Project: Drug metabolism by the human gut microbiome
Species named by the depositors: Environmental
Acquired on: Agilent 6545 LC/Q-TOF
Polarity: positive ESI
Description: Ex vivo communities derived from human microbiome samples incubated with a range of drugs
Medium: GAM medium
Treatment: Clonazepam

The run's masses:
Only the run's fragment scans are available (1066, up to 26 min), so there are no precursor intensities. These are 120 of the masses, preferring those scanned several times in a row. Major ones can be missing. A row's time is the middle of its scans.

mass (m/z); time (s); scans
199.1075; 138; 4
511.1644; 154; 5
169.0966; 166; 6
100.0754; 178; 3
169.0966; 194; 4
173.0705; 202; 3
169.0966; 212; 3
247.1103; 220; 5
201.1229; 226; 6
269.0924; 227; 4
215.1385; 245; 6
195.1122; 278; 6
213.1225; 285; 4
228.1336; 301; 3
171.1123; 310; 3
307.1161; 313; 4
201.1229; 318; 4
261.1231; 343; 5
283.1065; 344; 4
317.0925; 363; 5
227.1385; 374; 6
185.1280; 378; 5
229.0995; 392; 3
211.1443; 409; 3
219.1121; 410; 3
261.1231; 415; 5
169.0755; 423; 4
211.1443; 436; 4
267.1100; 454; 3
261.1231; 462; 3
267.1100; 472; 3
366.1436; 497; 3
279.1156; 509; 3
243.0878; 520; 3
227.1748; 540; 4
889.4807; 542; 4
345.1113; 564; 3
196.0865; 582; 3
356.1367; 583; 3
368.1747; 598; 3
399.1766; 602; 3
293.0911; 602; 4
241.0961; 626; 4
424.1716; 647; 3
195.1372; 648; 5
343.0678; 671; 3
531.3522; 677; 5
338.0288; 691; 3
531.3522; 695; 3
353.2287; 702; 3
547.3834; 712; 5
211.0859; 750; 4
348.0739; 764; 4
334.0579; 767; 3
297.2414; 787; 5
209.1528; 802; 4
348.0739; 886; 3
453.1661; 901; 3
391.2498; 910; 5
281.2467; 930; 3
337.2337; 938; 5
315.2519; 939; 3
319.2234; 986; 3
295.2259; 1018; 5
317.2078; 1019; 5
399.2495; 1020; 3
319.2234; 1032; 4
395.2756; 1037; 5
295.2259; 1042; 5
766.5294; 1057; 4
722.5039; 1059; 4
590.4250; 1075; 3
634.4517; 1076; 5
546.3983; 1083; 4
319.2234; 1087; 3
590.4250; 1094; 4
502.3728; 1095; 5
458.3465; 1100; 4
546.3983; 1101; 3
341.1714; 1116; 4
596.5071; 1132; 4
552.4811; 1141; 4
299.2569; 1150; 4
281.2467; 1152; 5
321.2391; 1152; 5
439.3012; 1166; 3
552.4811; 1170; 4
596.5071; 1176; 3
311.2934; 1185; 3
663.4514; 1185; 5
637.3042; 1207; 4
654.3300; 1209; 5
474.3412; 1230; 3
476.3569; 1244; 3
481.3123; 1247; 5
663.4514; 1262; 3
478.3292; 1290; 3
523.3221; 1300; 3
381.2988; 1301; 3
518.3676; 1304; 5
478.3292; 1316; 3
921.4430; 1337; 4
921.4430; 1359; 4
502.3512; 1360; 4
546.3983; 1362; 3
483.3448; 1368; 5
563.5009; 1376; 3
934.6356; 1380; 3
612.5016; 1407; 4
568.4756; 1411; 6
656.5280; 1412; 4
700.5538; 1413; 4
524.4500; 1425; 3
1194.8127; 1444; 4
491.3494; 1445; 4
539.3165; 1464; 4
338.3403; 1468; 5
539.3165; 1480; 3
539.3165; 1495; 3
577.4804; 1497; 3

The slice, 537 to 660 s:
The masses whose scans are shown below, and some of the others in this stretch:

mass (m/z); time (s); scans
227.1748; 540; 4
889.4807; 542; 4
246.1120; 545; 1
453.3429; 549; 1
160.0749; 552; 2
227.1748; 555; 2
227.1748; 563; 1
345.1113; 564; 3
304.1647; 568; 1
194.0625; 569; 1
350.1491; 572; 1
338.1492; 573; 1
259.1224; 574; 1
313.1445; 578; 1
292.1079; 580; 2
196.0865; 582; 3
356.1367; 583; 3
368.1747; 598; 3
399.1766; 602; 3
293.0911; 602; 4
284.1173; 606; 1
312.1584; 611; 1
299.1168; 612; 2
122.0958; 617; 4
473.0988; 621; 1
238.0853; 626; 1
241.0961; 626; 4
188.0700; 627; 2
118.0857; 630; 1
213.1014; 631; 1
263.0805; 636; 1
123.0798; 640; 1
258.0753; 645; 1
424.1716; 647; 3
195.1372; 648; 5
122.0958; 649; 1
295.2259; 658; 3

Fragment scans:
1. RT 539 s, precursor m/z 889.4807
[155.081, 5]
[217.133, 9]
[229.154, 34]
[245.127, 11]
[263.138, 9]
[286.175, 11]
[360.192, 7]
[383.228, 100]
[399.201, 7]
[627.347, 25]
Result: Tentatively CCC(C)C(NC(=O)C1CCCN1C(=O)CNC(=O)C1CCCN1C(=O)C(Cc1ccccc1)NC(=O)C1CCCN1C(=O)C(Cc1ccc(O)cc1)NC(=O)C(N)C(C)C)C(=O)O or a related isomer (C46H64N8O10, [M+H]+). Likely class: Carboxylic acids and derivatives.
Peak formulas, by exact mass:
155.081 C7H11N2O2+
217.133 C13H17N2O+
229.154 C11H21N2O3+
245.127 C14H17N2O2+
Possible structures for C46H64N8O10 [M+H]+ (probability):
38% CCC(C)C(NC(=O)C1CCCN1C(=O)CNC(=O)C1CCCN1C(=O)C(Cc1ccccc1)NC(=O)C1CCCN1C(=O)C(Cc1ccc(O)cc1)NC(=O)C(N)C(C)C)C(=O)O
62% not listed

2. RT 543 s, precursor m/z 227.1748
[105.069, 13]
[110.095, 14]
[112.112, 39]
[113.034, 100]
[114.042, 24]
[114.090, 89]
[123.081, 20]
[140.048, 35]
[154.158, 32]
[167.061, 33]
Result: Composition C12H23N2O2+; not identified further.
Peak formulas, by exact mass:
105.069 C8H9+
110.095 C7H12N+ (C5H11NO2 lost)
112.112 C7H14N+ (C5H9NO2 lost)
113.034 C4H5N2O2+ (C8H18 lost)
114.090 C6H12NO+ (C6H11NO lost)
123.081 C8H11O+ (C4H12N2O lost)
154.158 C10H20N+ (C2H3NO2 lost)

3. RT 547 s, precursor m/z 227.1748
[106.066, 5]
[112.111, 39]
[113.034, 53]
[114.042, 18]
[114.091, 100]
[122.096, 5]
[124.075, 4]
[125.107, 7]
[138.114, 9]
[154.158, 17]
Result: Composition C12H23N2O2+; not identified further. Likely class: Carboxylic acids and derivatives.
Peak formulas, by exact mass:
112.111 C7H14N+ (C5H9NO2 lost)
113.034 C4H5N2O2+ (C8H18 lost)
114.091 C6H12NO+ (C6H11NO lost)
122.096 C8H12N+ (C4H11NO2 lost)
124.075 C7H10NO+ (C5H13NO lost)
125.107 C7H13N2+ (C5H10O2 lost)
154.158 C10H20N+ (C2H3NO2 lost)

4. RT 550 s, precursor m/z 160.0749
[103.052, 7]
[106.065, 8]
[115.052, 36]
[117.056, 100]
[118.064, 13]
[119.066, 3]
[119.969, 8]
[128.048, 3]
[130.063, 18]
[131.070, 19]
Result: Losses from the precursor: CH2O to 130.063, C2H2O to 118.064. By mass alone: 106.065 C7H8N+.

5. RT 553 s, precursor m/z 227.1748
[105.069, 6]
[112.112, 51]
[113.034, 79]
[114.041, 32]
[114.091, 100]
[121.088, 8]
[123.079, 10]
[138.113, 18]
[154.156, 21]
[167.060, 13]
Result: Composition C12H23N2O2+; not identified further. Likely class: Carboxylic acids and derivatives.
Peak formulas, by exact mass:
105.069 C8H9+
112.112 C7H14N+ (C5H9NO2 lost)
113.034 C4H5N2O2+ (C8H18 lost)
114.091 C6H12NO+ (C6H11NO lost)
123.079 C8H11O+ (C4H12N2O lost)

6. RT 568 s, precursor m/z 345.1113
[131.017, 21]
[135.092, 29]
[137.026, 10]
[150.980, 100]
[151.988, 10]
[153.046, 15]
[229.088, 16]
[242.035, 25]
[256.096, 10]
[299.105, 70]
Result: Losses from the precursor: CH2O2 to 299.105. Candidate ion formulas, none certain: C14H21N2O6S+ 0.49.

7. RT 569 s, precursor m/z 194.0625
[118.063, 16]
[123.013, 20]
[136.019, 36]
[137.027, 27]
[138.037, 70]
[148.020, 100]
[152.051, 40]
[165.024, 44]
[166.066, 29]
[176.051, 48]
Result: Tentative composition C10H12NOS+.
Peak formulas, by exact mass:
138.037 C7H8NS+ (C3H4O lost)
148.020 C8H6NS+ (C2H6O lost)
152.051 C8H10NS+ (C2H2O lost)
176.051 C10H10NS+ (H2O lost)
Possible structures for C10H11NOS [M+H]+ (probability):
15% 4-ethyl-1,4-benzothiazin-3-one, CCN1C(=O)CSc2ccccc21
85% not listed

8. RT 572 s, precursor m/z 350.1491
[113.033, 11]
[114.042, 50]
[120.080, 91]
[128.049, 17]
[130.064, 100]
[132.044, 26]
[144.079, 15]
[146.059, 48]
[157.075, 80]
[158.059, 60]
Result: Tentatively O=C1NC(Cc2ccccc2)C(=O)N2C1CC1(O)c3ccccc3NC21 or a related isomer (C20H19N3O3, [M+H]+). Likely class: Indoles and derivatives.
Peak formulas, by exact mass:
113.033 C4H5N2O2+
120.080 C8H10N+
128.049 C9H6N+
130.064 C9H8N+
132.044 C8H6NO+
144.079 C10H10N+
146.059 C9H8NO+
157.075 C10H9N2+ (C10H11NO3 lost)
158.059 C10H8NO+ (C10H12N2O2 lost)
Possible structures for C20H19N3O3 [M+H]+ (probability):
42% O=C1NC(Cc2ccccc2)C(=O)N2C1CC1(O)c3ccccc3NC21
58% not listed

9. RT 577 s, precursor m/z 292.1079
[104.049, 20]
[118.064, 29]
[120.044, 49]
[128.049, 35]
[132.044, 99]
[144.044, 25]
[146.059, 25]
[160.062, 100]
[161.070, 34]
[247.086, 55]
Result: Ion C17H14N3O2+, likely [M+H]+ of C17H13N3O2; structure open. Likely class: Diazanaphthalenes.
Peak formulas, by exact mass:
104.049 C7H6N+ (C10H8N2O2 lost)
118.064 C8H8N+ (C9H6N2O2 lost)
120.044 C7H6NO+ (C10H8N2O lost)
128.049 C9H6N+ (C8H8N2O2 lost)
132.044 C8H6NO+ (C9H8N2O lost)
144.044 C9H6NO+ (C8H8N2O lost)
146.059 C9H8NO+ (C8H6N2O lost)
161.070 C9H9N2O+ (C8H5NO lost)
247.086 C16H11N2O+ (CH3NO lost)
Possible structures for C17H13N3O2 [M+H]+ (probability):
13% O=C1Nc2ccccc2C1Cc1nc2ccccc2c(=O)[nH]1 (in silico)
8% O=c1c2ccccc2nc2n1C1Nc3ccccc3C1(O)C2
79% not listed

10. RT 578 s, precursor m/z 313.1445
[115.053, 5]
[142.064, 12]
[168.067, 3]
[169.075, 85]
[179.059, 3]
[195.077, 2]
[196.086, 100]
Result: Ion C20H17N4+, likely [M+H]+ of C20H16N4; structure open. Likely class: Indoles and derivatives.
Peak formulas, by exact mass:
115.053 C9H7+ (C11H10N4 lost)
142.064 C10H8N+ (C10H9N3 lost)
169.075 C11H9N2+ (C9H8N2 lost)
196.086 C12H10N3+ (C8H7N lost)

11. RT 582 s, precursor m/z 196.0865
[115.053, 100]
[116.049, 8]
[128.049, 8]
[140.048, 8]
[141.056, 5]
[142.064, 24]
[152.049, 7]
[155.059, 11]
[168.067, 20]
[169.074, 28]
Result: Composition C12H10N3+; not identified further.
Peak formulas, by exact mass:
115.053 C9H7+ (C3H3N3 lost)
116.049 C8H6N+ (C4H4N2 lost)
128.049 C9H6N+ (C3H4N2 lost)
140.048 C10H6N+ (C2H4N2 lost)
142.064 C10H8N+ (C2H2N2 lost)
152.049 C11H6N+ (CH4N2 lost)
155.059 C10H7N2+ (C2H3N lost)
169.074 C11H9N2+ (HCN lost)

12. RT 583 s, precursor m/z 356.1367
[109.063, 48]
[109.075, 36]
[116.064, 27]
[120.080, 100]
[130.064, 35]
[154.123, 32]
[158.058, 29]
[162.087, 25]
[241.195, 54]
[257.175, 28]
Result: By mass alone: 154.123 C9H16NO+, 120.080 C8H10N+.

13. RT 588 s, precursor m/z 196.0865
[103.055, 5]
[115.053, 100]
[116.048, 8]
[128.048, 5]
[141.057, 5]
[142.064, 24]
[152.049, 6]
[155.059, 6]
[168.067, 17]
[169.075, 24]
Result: Ion C12H10N3+, likely [M+H]+ of C12H9N3; structure open.
Peak formulas, by exact mass:
103.055 C8H7+ (C4H3N3 lost)
115.053 C9H7+ (C3H3N3 lost)
116.048 C8H6N+ (C4H4N2 lost)
128.048 C9H6N+ (C3H4N2 lost)
142.064 C10H8N+ (C2H2N2 lost)
152.049 C11H6N+ (CH4N2 lost)
155.059 C10H7N2+ (C2H3N lost)
169.075 C11H9N2+ (HCN lost)

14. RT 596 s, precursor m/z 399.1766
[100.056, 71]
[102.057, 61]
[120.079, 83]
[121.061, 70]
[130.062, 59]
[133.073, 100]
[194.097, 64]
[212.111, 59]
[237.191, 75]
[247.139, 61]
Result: Tentative composition C21H28NaO6+. This ion alone may not settle the call. Some main peaks are unassigned, so the spectrum may be mixed.

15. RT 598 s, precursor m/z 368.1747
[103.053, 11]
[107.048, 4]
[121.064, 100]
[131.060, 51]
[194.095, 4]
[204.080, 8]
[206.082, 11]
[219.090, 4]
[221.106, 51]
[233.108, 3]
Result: Tentative composition C24H22N3O+.
Peak formulas, by exact mass:
103.053 C8H7+
107.048 C7H7O+
121.064 C8H9O+
131.060 C8H7N2+
204.080 C15H10N+ (C9H12N2O lost)
221.106 C15H13N2+ (C9H9NO lost)

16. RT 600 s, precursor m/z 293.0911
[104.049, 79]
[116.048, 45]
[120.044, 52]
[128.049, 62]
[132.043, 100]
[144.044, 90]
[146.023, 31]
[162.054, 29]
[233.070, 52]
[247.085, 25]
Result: Ion C17H13N2O3+, likely [M+H]+ of C17H12N2O3; structure open.
Peak formulas, by exact mass:
104.049 C7H6N+ (C10H7NO3 lost)
116.048 C8H6N+ (C9H7NO3 lost)
120.044 C7H6NO+ (C10H7NO2 lost)
128.049 C9H6N+ (C8H7NO3 lost)
132.043 C8H6NO+ (C9H7NO2 lost)
144.044 C9H6NO+ (C8H7NO2 lost)
162.054 C9H8NO2+ (C8H5NO lost)
233.070 C15H9N2O+ (C2H4O2 lost)
247.085 C16H11N2O+ (CH2O2 lost)
Possible structures for C17H12N2O3 [M+H]+ (probability):
30% O=C1CC2(O)c3ccccc3N3C(=O)c4ccccc4N1C32
4% O=C1C2ON=C(c3ccccc3)C2C(=O)N1c1ccccc1
66% not listed

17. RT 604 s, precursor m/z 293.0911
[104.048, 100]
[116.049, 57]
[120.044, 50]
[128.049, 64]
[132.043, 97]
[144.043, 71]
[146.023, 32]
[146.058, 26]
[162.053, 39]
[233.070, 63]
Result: Ion C17H13N2O3+, likely [M+H]+ of C17H12N2O3; structure open.
Peak formulas, by exact mass:
104.048 C7H6N+ (C10H7NO3 lost)
116.049 C8H6N+ (C9H7NO3 lost)
120.044 C7H6NO+ (C10H7NO2 lost)
128.049 C9H6N+ (C8H7NO3 lost)
132.043 C8H6NO+ (C9H7NO2 lost)
144.043 C9H6NO+ (C8H7NO2 lost)
146.058 C9H8NO+ (C8H5NO2 lost)
162.053 C9H8NO2+ (C8H5NO lost)
233.070 C15H9N2O+ (C2H4O2 lost)
Possible structures for C17H12N2O3 [M+H]+ (probability):
30% O=C1CC2(O)c3ccccc3N3C(=O)c4ccccc4N1C32
4% O=C1C2ON=C(c3ccccc3)C2C(=O)N1c1ccccc1
66% not listed

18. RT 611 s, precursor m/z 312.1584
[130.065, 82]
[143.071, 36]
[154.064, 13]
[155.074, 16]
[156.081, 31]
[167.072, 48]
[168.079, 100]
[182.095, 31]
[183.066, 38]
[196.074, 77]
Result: Ion C19H22NO3+, likely [M+H]+ of C19H21NO3; structure open.
Peak formulas, by exact mass:
130.065 C9H8N+ (C10H14O3 lost)
143.071 C7H11O3+ (C12H11N lost)
154.064 C11H8N+ (C8H14O3 lost)
156.081 C11H10N+ (C8H12O3 lost)
168.079 C12H10N+ (C7H12O3 lost)
182.095 C13H12N+ (C6H10O3 lost)
196.074 C13H10NO+ (C6H12O2 lost)

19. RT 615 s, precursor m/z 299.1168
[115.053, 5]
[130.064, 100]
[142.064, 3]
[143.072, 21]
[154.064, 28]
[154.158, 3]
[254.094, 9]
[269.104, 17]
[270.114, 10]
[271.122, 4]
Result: Tentative composition C20H15N2O+.
Peak formulas, by exact mass:
115.053 C9H7+ (C11H8N2O lost)
130.064 C9H8N+ (C11H7NO lost)
154.064 C11H8N+ (C9H7NO lost)
254.094 C19H12N+ (CH3NO lost)

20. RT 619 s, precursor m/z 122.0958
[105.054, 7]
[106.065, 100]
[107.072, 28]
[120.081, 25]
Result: Tentatively N,N-Dimethylaniline, CN(C)c1ccccc1 or a related isomer (C8H11N, [M+H]+). Likely class: Pyridines and derivatives.
Peak formulas, by exact mass:
106.065 C7H8N+ (CH4 lost)
Possible structures for C8H11N [M+H]+ (probability):
34% N,N-Dimethylaniline, CN(C)c1ccccc1
5% 2,4,6-Trimethylpyridine, Cc1cc(C)nc(C)c1
61% not listed

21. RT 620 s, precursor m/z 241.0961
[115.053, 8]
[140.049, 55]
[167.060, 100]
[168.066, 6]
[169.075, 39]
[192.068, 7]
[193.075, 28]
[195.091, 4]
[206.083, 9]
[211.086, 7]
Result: Ion C14H13N2O2+, likely [M+H]+ of C14H12N2O2; structure open.
Peak formulas, by exact mass:
115.053 C9H7+ (C5H6N2O2 lost)
140.049 C10H6N+ (C4H7NO2 lost)
167.060 C11H7N2+ (C3H6O2 lost)
169.075 C11H9N2+ (C3H4O2 lost)
193.075 C13H9N2+ (CH4O2 lost)
195.091 C13H11N2+ (CH2O2 lost)
211.086 C13H11N2O+ (CH2O lost)
Possible structures for C14H12N2O2 [M+H]+ (probability):
15% 3-hydroxy-1-(9H-pyrido[3,4-b]indol-1-yl)propan-1-one, O=C(CCO)c1nccc2c1[nH]c1ccccc12 (in silico)
85% not listed

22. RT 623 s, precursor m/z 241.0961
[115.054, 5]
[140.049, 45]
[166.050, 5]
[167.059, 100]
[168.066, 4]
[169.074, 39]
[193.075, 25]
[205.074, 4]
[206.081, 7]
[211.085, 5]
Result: Ion C14H13N2O2+, likely [M+H]+ of C14H12N2O2; structure open.
Peak formulas, by exact mass:
115.054 C9H7+ (C5H6N2O2 lost)
140.049 C10H6N+ (C4H7NO2 lost)
167.059 C11H7N2+ (C3H6O2 lost)
169.074 C11H9N2+ (C3H4O2 lost)
193.075 C13H9N2+ (CH4O2 lost)
211.085 C13H11N2O+ (CH2O lost)
Possible structures for C14H12N2O2 [M+H]+ (probability):
15% 3-hydroxy-1-(9H-pyrido[3,4-b]indol-1-yl)propan-1-one, O=C(CCO)c1nccc2c1[nH]c1ccccc12 (in silico)
85% not listed

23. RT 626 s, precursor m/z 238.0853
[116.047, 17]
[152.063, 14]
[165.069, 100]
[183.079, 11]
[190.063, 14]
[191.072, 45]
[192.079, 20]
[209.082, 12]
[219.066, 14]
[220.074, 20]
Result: Ion C15H12NO2+, likely [M+H]+ of C15H11NO2; structure open.
Peak formulas, by exact mass:
165.069 C13H9+ (C2H3NO2 lost)
183.079 C13H11O+ (C2HNO lost)
190.063 C14H8N+ (CH4O2 lost)
192.079 C14H10N+ (CH2O2 lost)
220.074 C15H10NO+ (H2O lost)
Possible structures for C15H11NO2 [M+H]+ (probability):
7% 3-[(4-hydroxyphenyl)methylidene]-1H-indol-2-one, O=C1Nc2ccccc2C1=Cc1ccc(O)cc1
4% 4-hydroxy-3-phenyl-1H-quinolin-2-one, Oc1nc2ccccc2c(O)c1-c1ccccc1
3% 4-(4-hydroxyphenyl)-2H-isoquinolin-1-one, O=c1[nH]cc(-c2ccc(O)cc2)c2ccccc12
86% not listed

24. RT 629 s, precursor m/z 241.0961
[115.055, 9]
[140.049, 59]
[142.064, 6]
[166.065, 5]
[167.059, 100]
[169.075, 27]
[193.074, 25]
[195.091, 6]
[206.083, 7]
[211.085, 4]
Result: Ion C14H13N2O2+, likely [M+H]+ of C14H12N2O2; structure open.
Peak formulas, by exact mass:
115.055 C9H7+ (C5H6N2O2 lost)
140.049 C10H6N+ (C4H7NO2 lost)
142.064 C10H8N+ (C4H5NO2 lost)
166.065 C12H8N+ (C2H5NO2 lost)
167.059 C11H7N2+ (C3H6O2 lost)
169.075 C11H9N2+ (C3H4O2 lost)
193.074 C13H9N2+ (CH4O2 lost)
195.091 C13H11N2+ (CH2O2 lost)
211.085 C13H11N2O+ (CH2O lost)
Possible structures for C14H12N2O2 [M+H]+ (probability):
15% 3-hydroxy-1-(9H-pyrido[3,4-b]indol-1-yl)propan-1-one, O=C(CCO)c1nccc2c1[nH]c1ccccc12 (in silico)
85% not listed

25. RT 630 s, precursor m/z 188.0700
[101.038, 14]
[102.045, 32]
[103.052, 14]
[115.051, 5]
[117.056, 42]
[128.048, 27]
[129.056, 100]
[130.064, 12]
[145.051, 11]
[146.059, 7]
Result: Composition C11H10NO2+; not identified further.
Peak formulas, by exact mass:
101.038 C8H5+ (C3H5NO2 lost)
128.048 C9H6N+ (C2H4O2 lost)
130.064 C9H8N+ (C2H2O2 lost)
146.059 C9H8NO+ (C2H2O lost)

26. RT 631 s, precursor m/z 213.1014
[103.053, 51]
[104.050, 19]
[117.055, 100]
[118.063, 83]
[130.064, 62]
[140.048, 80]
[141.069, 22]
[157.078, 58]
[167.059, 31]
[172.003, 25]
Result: Tentative composition C13H13N2O+.
Peak formulas, by exact mass:
103.053 C8H7+ (C5H6N2O lost)
104.050 C7H6N+ (C6H7NO lost)
118.063 C8H8N+ (C5H5NO lost)
130.064 C9H8N+ (C4H5NO lost)
140.048 C10H6N+ (C3H7NO lost)
141.069 C11H9+ (C2H4N2O lost)
167.059 C11H7N2+ (C2H6O lost)
Possible structures for C13H12N2O [M+H]+ (probability):
38% 1-phenyl-6,7-dihydro-5H-indazol-4-one, O=C1CCCc2c1cnn2-c1ccccc1
62% not listed

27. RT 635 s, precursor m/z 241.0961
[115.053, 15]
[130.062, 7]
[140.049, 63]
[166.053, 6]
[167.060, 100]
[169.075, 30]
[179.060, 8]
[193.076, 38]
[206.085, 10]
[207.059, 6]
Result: Ion C14H13N2O2+, likely [M+H]+ of C14H12N2O2; structure open.
Peak formulas, by exact mass:
115.053 C9H7+ (C5H6N2O2 lost)
140.049 C10H6N+ (C4H7NO2 lost)
167.060 C11H7N2+ (C3H6O2 lost)
169.075 C11H9N2+ (C3H4O2 lost)
179.060 C12H7N2+ (C2H6O2 lost)
193.076 C13H9N2+ (CH4O2 lost)
Possible structures for C14H12N2O2 [M+H]+ (probability):
15% 3-hydroxy-1-(9H-pyrido[3,4-b]indol-1-yl)propan-1-one, O=C(CCO)c1nccc2c1[nH]c1ccccc12 (in silico)
85% not listed

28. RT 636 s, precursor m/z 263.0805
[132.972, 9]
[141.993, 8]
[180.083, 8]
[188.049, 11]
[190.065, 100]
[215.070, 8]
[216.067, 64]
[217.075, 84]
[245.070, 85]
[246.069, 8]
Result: Ion C16H11N2O2+, likely [M+H]+ of C16H10N2O2; structure open.
Peak formulas, by exact mass:
190.065 C14H8N+ (C2H3NO2 lost)
217.075 C15H9N2+ (CH2O2 lost)
245.070 C16H9N2O+ (H2O lost)
Possible structures for C16H10N2O2 [M+H]+ (probability):
13% 5,8-dihydroquinolino[3,4-c]quinoline-6,7-dione, O=c1[nH]c2ccccc2c2c1c(=O)[nH]c1ccccc12
8% 6H-indolo[2,3-b]quinoline-4-carboxylic acid, O=C(O)c1cccc2cc3c(nc12)[nH]c1ccccc13
6% 5H-indolo[3,2-b]quinoline-11-carboxylic acid, O=C(O)c1c2nc3ccccc3c-2[nH]c2ccccc12
73% not listed

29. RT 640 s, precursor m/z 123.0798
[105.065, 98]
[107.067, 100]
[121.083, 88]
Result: Tentative composition C8H11O+. Some main peaks are unassigned, so the spectrum may be mixed.

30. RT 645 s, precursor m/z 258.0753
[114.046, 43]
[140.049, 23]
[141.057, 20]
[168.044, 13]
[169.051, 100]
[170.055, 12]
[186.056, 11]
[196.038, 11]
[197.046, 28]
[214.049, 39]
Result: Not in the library, but it fragments like 5,6-Dimethoxynaphtol[2,3-b]furan-4,9-dione (COc1ccc2c(c1OC)C(=O)c1ccoc1C2=O) offset by -0.9840 = +HN -O. Formula C14H11NO4, [M+H]+. The link is tentative.
Peak formulas, by exact mass:
140.049 C10H6N+ (C4H6O4 lost)
168.044 C11H6NO+ (C3H6O3 lost)
186.056 C11H8NO2+ (C3H4O2 lost)
214.049 C12H8NO3+ (C2H4O lost)

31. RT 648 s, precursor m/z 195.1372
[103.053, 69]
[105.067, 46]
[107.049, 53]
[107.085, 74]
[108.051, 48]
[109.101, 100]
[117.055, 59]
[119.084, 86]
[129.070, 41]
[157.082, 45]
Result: Tentative composition C12H19O2+.
Peak formulas, by exact mass:
103.053 C8H7+
107.049 C7H7O+ (C5H12O lost)
107.085 C8H11+ (C4H8O2 lost)
109.101 C8H13+ (C4H6O2 lost)
119.084 C9H11+ (C3H8O2 lost)
129.070 C10H9+

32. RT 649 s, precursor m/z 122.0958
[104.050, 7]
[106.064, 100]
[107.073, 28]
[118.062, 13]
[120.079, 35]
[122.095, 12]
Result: Tentatively N,N-Dimethylaniline, CN(C)c1ccccc1 or a related isomer (C8H11N, [M+H]+). Likely class: Pyridines and derivatives.
Peak formulas, by exact mass:
106.064 C7H8N+ (CH4 lost)
122.095 precursor
Possible structures for C8H11N [M+H]+ (probability):
34% N,N-Dimethylaniline, CN(C)c1ccccc1
5% 2,4,6-Trimethylpyridine, Cc1cc(C)nc(C)c1
61% not listed

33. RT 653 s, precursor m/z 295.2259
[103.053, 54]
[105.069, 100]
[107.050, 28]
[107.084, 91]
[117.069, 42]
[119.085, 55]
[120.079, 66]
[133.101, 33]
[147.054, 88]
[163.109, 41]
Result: By mass alone: 133.101 C10H13+, 119.085 C9H11+, 107.050 C7H7O+, 105.069 C8H9+.

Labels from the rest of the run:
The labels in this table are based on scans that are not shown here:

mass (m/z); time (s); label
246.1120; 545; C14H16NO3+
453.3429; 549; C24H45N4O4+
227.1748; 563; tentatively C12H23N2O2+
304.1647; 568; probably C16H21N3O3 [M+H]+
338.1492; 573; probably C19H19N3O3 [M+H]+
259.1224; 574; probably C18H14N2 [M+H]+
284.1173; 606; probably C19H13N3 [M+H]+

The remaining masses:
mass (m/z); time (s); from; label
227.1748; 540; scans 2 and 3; C12H23N2O2+
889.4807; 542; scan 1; tentatively CCC(C)C(NC(=O)C1CCCN1C(=O)CNC(=O)C1CCCN1C(=O)C(Cc1ccccc1)NC(=O)C1CCCN1C(=O)C(Cc1ccc(O)cc1)NC(=O)C(N)C(C)C)C(=O)O or an isomer, C46H64N8O10 [M+H]+
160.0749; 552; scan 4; unknown
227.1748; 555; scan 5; C12H23N2O2+
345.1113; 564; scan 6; unknown
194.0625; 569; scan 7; tentatively C10H12NOS+
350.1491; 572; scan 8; tentatively O=C1NC(Cc2ccccc2)C(=O)N2C1CC1(O)c3ccccc3NC21 or an isomer, C20H19N3O3 [M+H]+
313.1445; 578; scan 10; probably C20H16N4 [M+H]+
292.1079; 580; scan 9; probably C17H13N3O2 [M+H]+
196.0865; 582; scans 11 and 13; probably C12H9N3 [M+H]+
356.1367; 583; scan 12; unknown
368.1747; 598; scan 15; tentatively C24H22N3O+
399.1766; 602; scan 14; tentatively C21H28NaO6+ (the spectrum may be mixed)
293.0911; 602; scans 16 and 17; probably C17H12N2O3 [M+H]+
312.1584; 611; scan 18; probably C19H21NO3 [M+H]+
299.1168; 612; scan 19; tentatively C20H15N2O+
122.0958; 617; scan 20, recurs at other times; tentatively N,N-Dimethylaniline or an isomer, C8H11N [M+H]+, usually a lab contaminant (perhaps background, or a peak's tail)
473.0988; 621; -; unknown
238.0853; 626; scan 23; probably C15H11NO2 [M+H]+
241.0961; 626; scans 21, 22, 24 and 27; probably C14H12N2O2 [M+H]+
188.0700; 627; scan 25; C11H10NO2+
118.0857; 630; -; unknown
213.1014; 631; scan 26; tentatively C13H13N2O+
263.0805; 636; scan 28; probably C16H10N2O2 [M+H]+
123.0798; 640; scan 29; tentatively C8H11O+ (the spectrum may be mixed)
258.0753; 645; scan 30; probably C14H11NO4 [M+H]+
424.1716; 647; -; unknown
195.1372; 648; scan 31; tentatively C12H19O2+
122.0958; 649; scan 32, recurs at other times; tentatively N,N-Dimethylaniline or an isomer, C8H11N [M+H]+, usually a lab contaminant (perhaps background, or a peak's tail)
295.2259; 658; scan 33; unknown